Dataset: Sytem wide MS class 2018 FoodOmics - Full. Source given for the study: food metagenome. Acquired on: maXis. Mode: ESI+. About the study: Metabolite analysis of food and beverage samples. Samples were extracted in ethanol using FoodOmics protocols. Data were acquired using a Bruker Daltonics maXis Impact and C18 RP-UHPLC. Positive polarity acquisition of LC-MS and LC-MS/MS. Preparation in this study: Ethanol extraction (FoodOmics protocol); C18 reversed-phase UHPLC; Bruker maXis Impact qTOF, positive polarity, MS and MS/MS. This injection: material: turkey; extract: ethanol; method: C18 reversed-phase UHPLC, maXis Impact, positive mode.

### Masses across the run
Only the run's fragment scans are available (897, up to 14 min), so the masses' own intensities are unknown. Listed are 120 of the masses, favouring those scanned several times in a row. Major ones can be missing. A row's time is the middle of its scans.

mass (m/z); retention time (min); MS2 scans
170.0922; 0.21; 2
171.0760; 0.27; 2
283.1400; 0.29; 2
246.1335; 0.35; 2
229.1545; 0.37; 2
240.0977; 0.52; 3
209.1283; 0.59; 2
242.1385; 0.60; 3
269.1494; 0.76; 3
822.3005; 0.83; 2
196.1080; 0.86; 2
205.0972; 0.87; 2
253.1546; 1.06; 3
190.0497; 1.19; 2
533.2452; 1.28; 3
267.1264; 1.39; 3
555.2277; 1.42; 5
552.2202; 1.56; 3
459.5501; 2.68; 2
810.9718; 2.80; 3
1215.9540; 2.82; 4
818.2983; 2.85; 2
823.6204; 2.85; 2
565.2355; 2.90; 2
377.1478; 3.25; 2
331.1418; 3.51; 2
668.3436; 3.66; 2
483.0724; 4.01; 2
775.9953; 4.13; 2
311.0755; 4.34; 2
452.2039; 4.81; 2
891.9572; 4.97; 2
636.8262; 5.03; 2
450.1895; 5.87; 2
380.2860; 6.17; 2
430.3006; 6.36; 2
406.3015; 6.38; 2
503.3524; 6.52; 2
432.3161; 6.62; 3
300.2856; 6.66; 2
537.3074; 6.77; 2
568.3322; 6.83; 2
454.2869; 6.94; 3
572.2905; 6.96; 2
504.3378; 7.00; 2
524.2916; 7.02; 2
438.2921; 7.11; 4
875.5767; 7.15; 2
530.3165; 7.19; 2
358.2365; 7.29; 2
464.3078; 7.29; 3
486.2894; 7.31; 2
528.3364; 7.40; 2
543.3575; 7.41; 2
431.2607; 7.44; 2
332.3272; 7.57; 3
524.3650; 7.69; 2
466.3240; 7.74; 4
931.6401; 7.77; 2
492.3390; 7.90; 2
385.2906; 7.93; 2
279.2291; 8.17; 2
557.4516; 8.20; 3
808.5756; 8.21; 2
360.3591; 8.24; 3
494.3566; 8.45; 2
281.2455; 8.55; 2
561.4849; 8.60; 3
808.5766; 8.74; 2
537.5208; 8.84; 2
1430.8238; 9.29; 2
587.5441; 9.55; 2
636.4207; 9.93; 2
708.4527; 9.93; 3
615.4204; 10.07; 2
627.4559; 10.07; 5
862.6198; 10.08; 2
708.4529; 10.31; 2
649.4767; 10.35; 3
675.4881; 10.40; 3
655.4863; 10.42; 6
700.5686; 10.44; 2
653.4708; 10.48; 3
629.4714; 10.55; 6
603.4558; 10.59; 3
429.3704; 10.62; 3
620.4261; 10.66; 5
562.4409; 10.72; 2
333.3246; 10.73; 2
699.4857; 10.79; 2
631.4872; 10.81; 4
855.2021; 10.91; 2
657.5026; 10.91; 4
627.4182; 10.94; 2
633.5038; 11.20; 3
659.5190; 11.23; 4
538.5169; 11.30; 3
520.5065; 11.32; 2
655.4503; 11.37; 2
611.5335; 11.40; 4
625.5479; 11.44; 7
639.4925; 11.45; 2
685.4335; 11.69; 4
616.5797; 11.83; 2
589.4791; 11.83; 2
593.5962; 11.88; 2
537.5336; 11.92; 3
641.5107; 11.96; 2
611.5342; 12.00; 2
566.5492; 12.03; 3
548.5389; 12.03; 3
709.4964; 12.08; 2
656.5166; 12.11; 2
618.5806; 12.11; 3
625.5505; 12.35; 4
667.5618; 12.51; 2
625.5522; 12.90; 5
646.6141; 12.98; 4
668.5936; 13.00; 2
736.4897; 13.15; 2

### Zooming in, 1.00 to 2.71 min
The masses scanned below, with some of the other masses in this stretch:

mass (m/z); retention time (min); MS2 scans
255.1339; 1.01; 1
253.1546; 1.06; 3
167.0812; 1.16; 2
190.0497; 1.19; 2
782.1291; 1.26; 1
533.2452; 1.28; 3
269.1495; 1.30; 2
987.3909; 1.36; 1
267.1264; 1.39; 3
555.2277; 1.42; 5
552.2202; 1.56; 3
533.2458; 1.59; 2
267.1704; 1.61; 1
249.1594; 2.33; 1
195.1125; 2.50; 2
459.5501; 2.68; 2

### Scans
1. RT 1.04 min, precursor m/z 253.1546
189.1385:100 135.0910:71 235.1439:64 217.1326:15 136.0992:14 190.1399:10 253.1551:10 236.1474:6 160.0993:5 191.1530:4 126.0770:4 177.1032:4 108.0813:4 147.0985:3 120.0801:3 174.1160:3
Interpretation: Likely formula C13H20N2O3 ([M+H]+, ion C13H21N2O3+).
Assigned peaks: 253.1551 = precursor; 235.1439 = C13H19N2O2+ (H2O lost); 217.1326 = C13H17N2O+ (2 H2O lost); 191.1530 = C12H19N2+ (CH2O3 lost); 189.1385 = C12H17N2+ (CH2O2 + H2O lost); 135.0910 = C8H11N2+

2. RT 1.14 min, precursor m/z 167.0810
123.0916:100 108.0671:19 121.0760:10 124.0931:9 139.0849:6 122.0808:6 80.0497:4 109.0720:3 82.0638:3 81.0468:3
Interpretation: Likely formula C8H10N2O2 ([M+H]+, ion C8H11N2O2+). Likely class: Diazines.
Assigned peaks: 139.0849 = C7H11N2O+ (CO lost); 123.0916 = C7H11N2+ (CO2 lost); 121.0760 = C7H9N2+ (CH2O2 lost); 80.0497 = C5H6N+ (C3H5NO2 lost)
Chance of each structure for C8H10N2O2 [M+H]+: Cc1nc(C)c(C(=O)O)nc1C: 0.20; something else: 0.80

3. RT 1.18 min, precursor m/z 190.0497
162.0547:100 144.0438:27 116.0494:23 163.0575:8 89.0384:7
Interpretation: [M+H]+ of C10H7NO3, probably Kynurenic acid, O=C(O)c1cc(=O)c2ccccc2[nH]1. Likely class: Quinolines and derivatives.
Assigned peaks: 162.0547 = C9H8NO2+ (CO lost); 144.0438 = C9H6NO+ (CH2O2 lost); 116.0494 = C8H6N+ (C2H2O3 lost); 89.0384 = C7H5+
Chance of each structure for C10H7NO3 [M+H]+: Kynurenic acid, O=C(O)c1cc(=O)c2ccccc2[nH]1: 0.80; 8-hydroxy-2-quinolinecarboxylic acid, O=C(O)c1ccc2cccc(O)c2n1: 0.05; something else: 0.15

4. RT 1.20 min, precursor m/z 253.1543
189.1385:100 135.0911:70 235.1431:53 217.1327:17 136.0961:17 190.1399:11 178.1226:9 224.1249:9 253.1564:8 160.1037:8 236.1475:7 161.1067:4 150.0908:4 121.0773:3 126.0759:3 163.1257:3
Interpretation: Likely formula C13H20N2O3 ([M+H]+, ion C13H21N2O3+).
Assigned peaks: 235.1431 = C13H19N2O2+ (H2O lost); 224.1249 = C12H18NO3+ (CH3N lost); 217.1327 = C13H17N2O+ (2 H2O lost); 189.1385 = C12H17N2+ (CH2O2 + H2O lost); 178.1226 = C11H16NO+ (C2H5NO2 lost); 135.0911 = C8H11N2+

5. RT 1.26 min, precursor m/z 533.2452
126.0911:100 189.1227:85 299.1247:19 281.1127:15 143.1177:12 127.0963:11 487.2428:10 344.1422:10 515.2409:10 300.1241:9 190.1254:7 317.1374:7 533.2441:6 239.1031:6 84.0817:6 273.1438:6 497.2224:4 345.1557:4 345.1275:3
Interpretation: Likely formula C22H36N4O11 ([M+H]+, ion C22H37N4O11+).
Assigned peaks: 533.2441 = precursor; 344.1422 = C14H22N3O7+; 300.1241 = C10H22NO9+; 189.1227 = C8H17N2O3+; 143.1177 = C7H15N2O+; 126.0911 = C7H12NO+
Chance of each structure for C22H36N4O11 [M+H]+: CC(=O)NCCCCC(NC(=O)CC(O)(CC(=O)NC(CCCCNC(C)=O)C(=O)O)C(=O)O)C(=O)O (in silico): 0.18; something else: 0.82

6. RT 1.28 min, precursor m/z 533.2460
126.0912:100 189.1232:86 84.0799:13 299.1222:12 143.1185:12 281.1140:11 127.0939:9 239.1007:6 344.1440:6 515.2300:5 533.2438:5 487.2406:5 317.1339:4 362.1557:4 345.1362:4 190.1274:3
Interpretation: Likely formula C22H36N4O11 ([M+H]+, ion C22H37N4O11+). Likely class: Carboxylic acids and derivatives.
Assigned peaks: 533.2438 = precursor; 515.2300 = C22H35N4O10+ (H2O lost); 299.1222 = C13H19N2O6+; 281.1140 = C18H17O3+; 239.1007 = C11H15N2O4+; 189.1232 = C8H17N2O3+; 126.0912 = C7H12NO+; 84.0799 = C5H10N+
Chance of each structure for C22H36N4O11 [M+H]+: CC(=O)NCCCCC(NC(=O)CC(O)(CC(=O)NC(CCCCNC(C)=O)C(=O)O)C(=O)O)C(=O)O (in silico): 0.18; something else: 0.82

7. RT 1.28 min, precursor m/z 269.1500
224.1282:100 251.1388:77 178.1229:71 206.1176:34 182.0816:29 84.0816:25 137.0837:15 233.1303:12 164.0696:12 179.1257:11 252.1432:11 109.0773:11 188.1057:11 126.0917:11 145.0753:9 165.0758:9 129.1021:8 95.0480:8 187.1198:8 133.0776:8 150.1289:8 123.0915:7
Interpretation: Losses from the precursor: H2O to 251.1388, 2 H2O to 233.1303, CH3NO to 224.1282. Small ions: 126.0917 C7H12NO+, 123.0915 C7H11N2+, 84.0816 C5H10N+. Possible markers: 84.0816 (lysine or pipecolate immonium). No formula scored well. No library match.

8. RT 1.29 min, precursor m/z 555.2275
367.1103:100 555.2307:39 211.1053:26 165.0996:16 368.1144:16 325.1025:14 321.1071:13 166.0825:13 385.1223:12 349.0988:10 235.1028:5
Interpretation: Likely formula C22H36N4O11 ([M+Na]+, ion C22H36N4NaO11+). Likely class: Carboxylic acids and derivatives.
Chance of each structure for C22H36N4O11 [M+Na]+: CC(=O)NCCCCC(NC(=O)CC(O)(CC(=O)NC(CCCCNC(C)=O)C(=O)O)C(=O)O)C(=O)O (in silico): 0.20; something else: 0.80

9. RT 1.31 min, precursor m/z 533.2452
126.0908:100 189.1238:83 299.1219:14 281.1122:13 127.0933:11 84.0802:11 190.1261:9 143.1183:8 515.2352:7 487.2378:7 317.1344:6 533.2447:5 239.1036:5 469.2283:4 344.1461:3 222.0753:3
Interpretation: Likely formula C22H36N4O11 ([M+H]+, ion C22H37N4O11+). Likely class: Carboxylic acids and derivatives.
Assigned peaks: 533.2447 = precursor; 515.2352 = C22H35N4O10+ (H2O lost); 487.2378 = C21H35N4O9+ (CH2O2 lost); 317.1344 = C13H21N2O7+; 299.1219 = C13H19N2O6+; 239.1036 = C16H15O2+; 126.0908 = C7H12NO+; 84.0802 = C5H10N+
Chance of each structure for C22H36N4O11 [M+H]+: CC(=O)NCCCCC(NC(=O)CC(O)(CC(=O)NC(CCCCNC(C)=O)C(=O)O)C(=O)O)C(=O)O (in silico): 0.18; something else: 0.82

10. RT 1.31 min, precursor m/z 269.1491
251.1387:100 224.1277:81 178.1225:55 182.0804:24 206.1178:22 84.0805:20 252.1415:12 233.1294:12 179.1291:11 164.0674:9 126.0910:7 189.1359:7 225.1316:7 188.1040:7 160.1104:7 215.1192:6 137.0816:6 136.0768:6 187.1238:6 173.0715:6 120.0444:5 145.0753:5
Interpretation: Losses from the precursor: H2O to 251.1387, 2 H2O to 233.1294, CH3NO to 224.1277. Ranked ion formulas (unconfirmed): C13H21N2O4+ 0.50. Top candidate: [M+H]+ of C13H20N2O4. If C13H21N2O4+: peaks explained: 251.1387 C13H19N2O3+, 224.1277 C12H18NO3+, 206.1178 C12H16NO2+, 189.1359 C12H17N2+, 188.1040 C12H14NO+, 182.0804 C9H12NO3+, 178.1225 C11H16NO+, 160.1104 C11H14N+, 145.0753 C9H9N2+, 126.0910 C7H12NO+, 120.0444 C7H6NO+, 84.0805 C5H10N+. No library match.

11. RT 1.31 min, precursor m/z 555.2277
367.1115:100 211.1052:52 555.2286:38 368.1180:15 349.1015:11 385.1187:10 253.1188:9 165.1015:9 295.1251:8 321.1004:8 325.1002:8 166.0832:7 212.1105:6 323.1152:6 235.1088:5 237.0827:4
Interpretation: Likely formula C22H36N4O11 ([M+Na]+, ion C22H36N4NaO11+).
Assigned peaks: 555.2286 = precursor; 165.1015 = C9H13N2O+
Chance of each structure for C22H36N4O11 [M+Na]+: CC(=O)NCCCCC(NC(=O)CC(O)(CC(=O)NC(CCCCNC(C)=O)C(=O)O)C(=O)O)C(=O)O (in silico): 0.20; something else: 0.80

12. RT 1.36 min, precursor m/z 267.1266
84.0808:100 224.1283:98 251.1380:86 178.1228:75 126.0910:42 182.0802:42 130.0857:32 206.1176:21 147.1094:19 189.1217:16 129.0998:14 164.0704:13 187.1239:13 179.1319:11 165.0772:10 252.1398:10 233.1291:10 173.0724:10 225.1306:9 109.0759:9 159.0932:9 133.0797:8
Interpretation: Small ions: 109.0759 C6H9N2+, 84.0808 C5H10N+. Possible markers: 84.0808 (lysine or pipecolate immonium). No formula scored well. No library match.

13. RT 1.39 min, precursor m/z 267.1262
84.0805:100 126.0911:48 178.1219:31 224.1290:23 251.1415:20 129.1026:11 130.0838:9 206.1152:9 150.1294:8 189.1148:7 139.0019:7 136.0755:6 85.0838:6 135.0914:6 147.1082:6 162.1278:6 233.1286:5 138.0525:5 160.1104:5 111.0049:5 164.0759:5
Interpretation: Small ions: 129.1026 C6H13N2O+, 84.0805 C5H10N+. Possible markers: 84.0805 (lysine or pipecolate immonium). No formula scored well. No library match.

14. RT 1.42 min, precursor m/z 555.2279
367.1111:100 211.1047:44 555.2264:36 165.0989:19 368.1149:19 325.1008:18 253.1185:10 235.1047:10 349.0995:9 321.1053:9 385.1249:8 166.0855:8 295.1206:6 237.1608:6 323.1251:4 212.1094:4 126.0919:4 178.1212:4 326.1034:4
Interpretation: Likely formula C22H36N4O11 ([M+Na]+, ion C22H36N4NaO11+).
Assigned peaks: 555.2264 = precursor; 166.0855 = C9H12NO2+; 165.0989 = C7H14N2NaO+
Chance of each structure for C22H36N4O11 [M+Na]+: CC(=O)NCCCCC(NC(=O)CC(O)(CC(=O)NC(CCCCNC(C)=O)C(=O)O)C(=O)O)C(=O)O (in silico): 0.20; something else: 0.80

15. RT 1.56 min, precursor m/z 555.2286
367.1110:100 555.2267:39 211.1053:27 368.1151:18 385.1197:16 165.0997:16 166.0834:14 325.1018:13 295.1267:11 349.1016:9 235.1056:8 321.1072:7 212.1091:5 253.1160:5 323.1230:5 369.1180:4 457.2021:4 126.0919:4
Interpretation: Likely formula C22H36N4O11 ([M+Na]+, ion C22H36N4NaO11+). Likely class: Carboxylic acids and derivatives.
Chance of each structure for C22H36N4O11 [M+Na]+: CC(=O)NCCCCC(NC(=O)CC(O)(CC(=O)NC(CCCCNC(C)=O)C(=O)O)C(=O)O)C(=O)O (in silico): 0.20; something else: 0.80

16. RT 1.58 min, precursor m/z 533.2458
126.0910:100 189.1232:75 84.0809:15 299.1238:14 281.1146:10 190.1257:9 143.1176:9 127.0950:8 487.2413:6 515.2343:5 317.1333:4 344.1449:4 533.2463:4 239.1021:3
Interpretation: Likely formula C22H36N4O11 ([M+H]+, ion C22H37N4O11+). Likely class: Carboxylic acids and derivatives.
Assigned peaks: 533.2463 = precursor; 515.2343 = C22H35N4O10+ (H2O lost); 299.1238 = C13H19N2O6+; 281.1146 = C18H17O3+; 189.1232 = C8H17N2O3+; 143.1176 = C7H15N2O+; 126.0910 = C7H12NO+; 84.0809 = C5H10N+
Chance of each structure for C22H36N4O11 [M+H]+: CC(=O)NCCCCC(NC(=O)CC(O)(CC(=O)NC(CCCCNC(C)=O)C(=O)O)C(=O)O)C(=O)O (in silico): 0.18; something else: 0.82

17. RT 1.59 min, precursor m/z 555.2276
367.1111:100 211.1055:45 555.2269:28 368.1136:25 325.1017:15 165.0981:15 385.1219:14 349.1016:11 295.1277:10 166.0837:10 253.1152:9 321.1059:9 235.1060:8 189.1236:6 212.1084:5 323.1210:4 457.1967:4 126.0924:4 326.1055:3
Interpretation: Likely formula C22H36N4O11 ([M+Na]+, ion C22H36N4NaO11+).
Assigned peaks: 555.2269 = precursor; 457.1967 = C20H34NaO10+ (C2H2N4O lost)
Chance of each structure for C22H36N4O11 [M+Na]+: CC(=O)NCCCCC(NC(=O)CC(O)(CC(=O)NC(CCCCNC(C)=O)C(=O)O)C(=O)O)C(=O)O (in silico): 0.20; something else: 0.80

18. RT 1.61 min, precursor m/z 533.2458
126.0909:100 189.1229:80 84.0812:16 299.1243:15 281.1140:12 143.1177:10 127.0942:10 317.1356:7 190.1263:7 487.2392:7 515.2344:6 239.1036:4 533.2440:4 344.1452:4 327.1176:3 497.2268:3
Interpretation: Likely formula C22H36N4O11 ([M+H]+, ion C22H37N4O11+). Likely class: Carboxylic acids and derivatives.
Assigned peaks: 533.2440 = precursor; 515.2344 = C22H35N4O10+ (H2O lost); 487.2392 = C21H35N4O9+ (CH2O2 lost); 281.1140 = C18H17O3+; 239.1036 = C16H15O2+; 189.1229 = C8H17N2O3+; 143.1177 = C7H15N2O+; 126.0909 = C7H12NO+; 84.0812 = C5H10N+
Chance of each structure for C22H36N4O11 [M+H]+: CC(=O)NCCCCC(NC(=O)CC(O)(CC(=O)NC(CCCCNC(C)=O)C(=O)O)C(=O)O)C(=O)O (in silico): 0.18; something else: 0.82

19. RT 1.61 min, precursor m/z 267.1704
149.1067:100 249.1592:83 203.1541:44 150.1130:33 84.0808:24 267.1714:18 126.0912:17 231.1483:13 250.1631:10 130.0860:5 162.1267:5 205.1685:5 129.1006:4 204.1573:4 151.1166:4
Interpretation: Losses from the precursor: H2O to 249.1592, 2 H2O to 231.1483, CH2O2 + H2O to 203.1541. Ranked ion formulas (unconfirmed): C14H23N2O3+ 0.71. Top candidate: [M+H]+ of C14H22N2O3. If C14H23N2O3+: fragment formulas: 249.1592 C14H21N2O2+, 231.1483 C14H19N2O+, 205.1685 C13H21N2+, 203.1541 C13H19N2+, 162.1267 C11H16N+, 149.1067 C9H13N2+, 130.0860 C6H12NO2+, 129.1006 C6H13N2O+, 126.0912 C7H12NO+, 84.0808 C5H10N+. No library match.

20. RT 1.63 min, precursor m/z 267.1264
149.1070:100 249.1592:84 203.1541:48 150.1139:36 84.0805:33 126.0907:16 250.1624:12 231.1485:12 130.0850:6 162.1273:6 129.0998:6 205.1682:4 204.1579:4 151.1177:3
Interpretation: Losses from the precursor: HCl to 231.1485. Small ions: 84.0805 C5H10N+. Possible markers: 84.0805 (lysine or pipecolate immonium). No formula scored well. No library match.

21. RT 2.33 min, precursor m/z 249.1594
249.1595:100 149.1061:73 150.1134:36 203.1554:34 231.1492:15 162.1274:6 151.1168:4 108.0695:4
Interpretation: Losses from the precursor: H2O to 231.1492, CH2O2 to 203.1554. No formula scored well. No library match.

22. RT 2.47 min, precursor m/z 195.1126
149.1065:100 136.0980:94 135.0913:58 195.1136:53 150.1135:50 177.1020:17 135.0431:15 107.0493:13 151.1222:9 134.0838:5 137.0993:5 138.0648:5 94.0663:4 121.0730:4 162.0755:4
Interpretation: Losses from the precursor: H2O to 177.1020, CH2O2 to 149.1065, C2H4O2 to 135.0913. Ranked ion formulas (unconfirmed): C10H15N2O2+ 0.88. Top candidate: [M+H]+ of C10H14N2O2. If C10H15N2O2+: assigned product ions: 177.1020 C10H13N2O+, 151.1222 C9H15N2+, 149.1065 C9H13N2+, 135.0913 C8H11N2+, 135.0431 C8H7O2+, 107.0493 C7H7O+. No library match.

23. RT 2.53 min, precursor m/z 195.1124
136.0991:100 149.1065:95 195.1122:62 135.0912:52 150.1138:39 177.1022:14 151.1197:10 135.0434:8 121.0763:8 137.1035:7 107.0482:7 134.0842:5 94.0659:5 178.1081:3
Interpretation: Likely formula C10H14N2O2 ([M+H]+, ion C10H15N2O2+). Likely class: Diazines.
Assigned peaks: 195.1122 = precursor; 177.1022 = C10H13N2O+ (H2O lost); 149.1065 = C9H13N2+ (CH2O2 lost); 135.0912 = C8H11N2+ (C2H4O2 lost); 135.0434 = C8H7O2+ (C2H8N2 lost); 121.0763 = C7H9N2+ (C3H6O2 lost); 107.0482 = C7H7O+ (C3H8N2O lost); 94.0659 = C6H8N+

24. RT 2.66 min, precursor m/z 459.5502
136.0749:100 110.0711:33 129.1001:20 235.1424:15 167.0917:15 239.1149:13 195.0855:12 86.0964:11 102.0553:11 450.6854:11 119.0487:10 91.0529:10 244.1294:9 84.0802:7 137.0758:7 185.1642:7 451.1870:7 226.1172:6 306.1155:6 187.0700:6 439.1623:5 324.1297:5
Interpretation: Small ions: 102.0553 C4H8NO2+, 86.0964 C5H12N+, 84.0802 C5H10N+. No formula scored well. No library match.

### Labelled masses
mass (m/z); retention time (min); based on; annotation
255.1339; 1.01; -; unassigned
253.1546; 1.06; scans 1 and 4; probably C13H20N2O3 [M+H]+
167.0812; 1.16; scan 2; probably C8H10N2O2 [M+H]+
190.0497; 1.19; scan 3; likely Kynurenic acid, C10H7NO3 [M+H]+
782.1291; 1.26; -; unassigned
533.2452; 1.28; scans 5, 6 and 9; probably C22H36N4O11 [M+H]+
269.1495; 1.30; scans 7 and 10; unassigned
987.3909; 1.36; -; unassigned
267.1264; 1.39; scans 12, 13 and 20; unassigned
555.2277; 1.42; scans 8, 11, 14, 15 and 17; probably C22H36N4O11 [M+Na]+
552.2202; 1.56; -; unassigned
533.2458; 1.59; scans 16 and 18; probably C22H36N4O11 [M+H]+
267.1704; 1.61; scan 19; unassigned
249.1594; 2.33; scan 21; unassigned
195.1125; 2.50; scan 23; probably C10H14N2O2 [M+H]+
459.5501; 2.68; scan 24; unassigned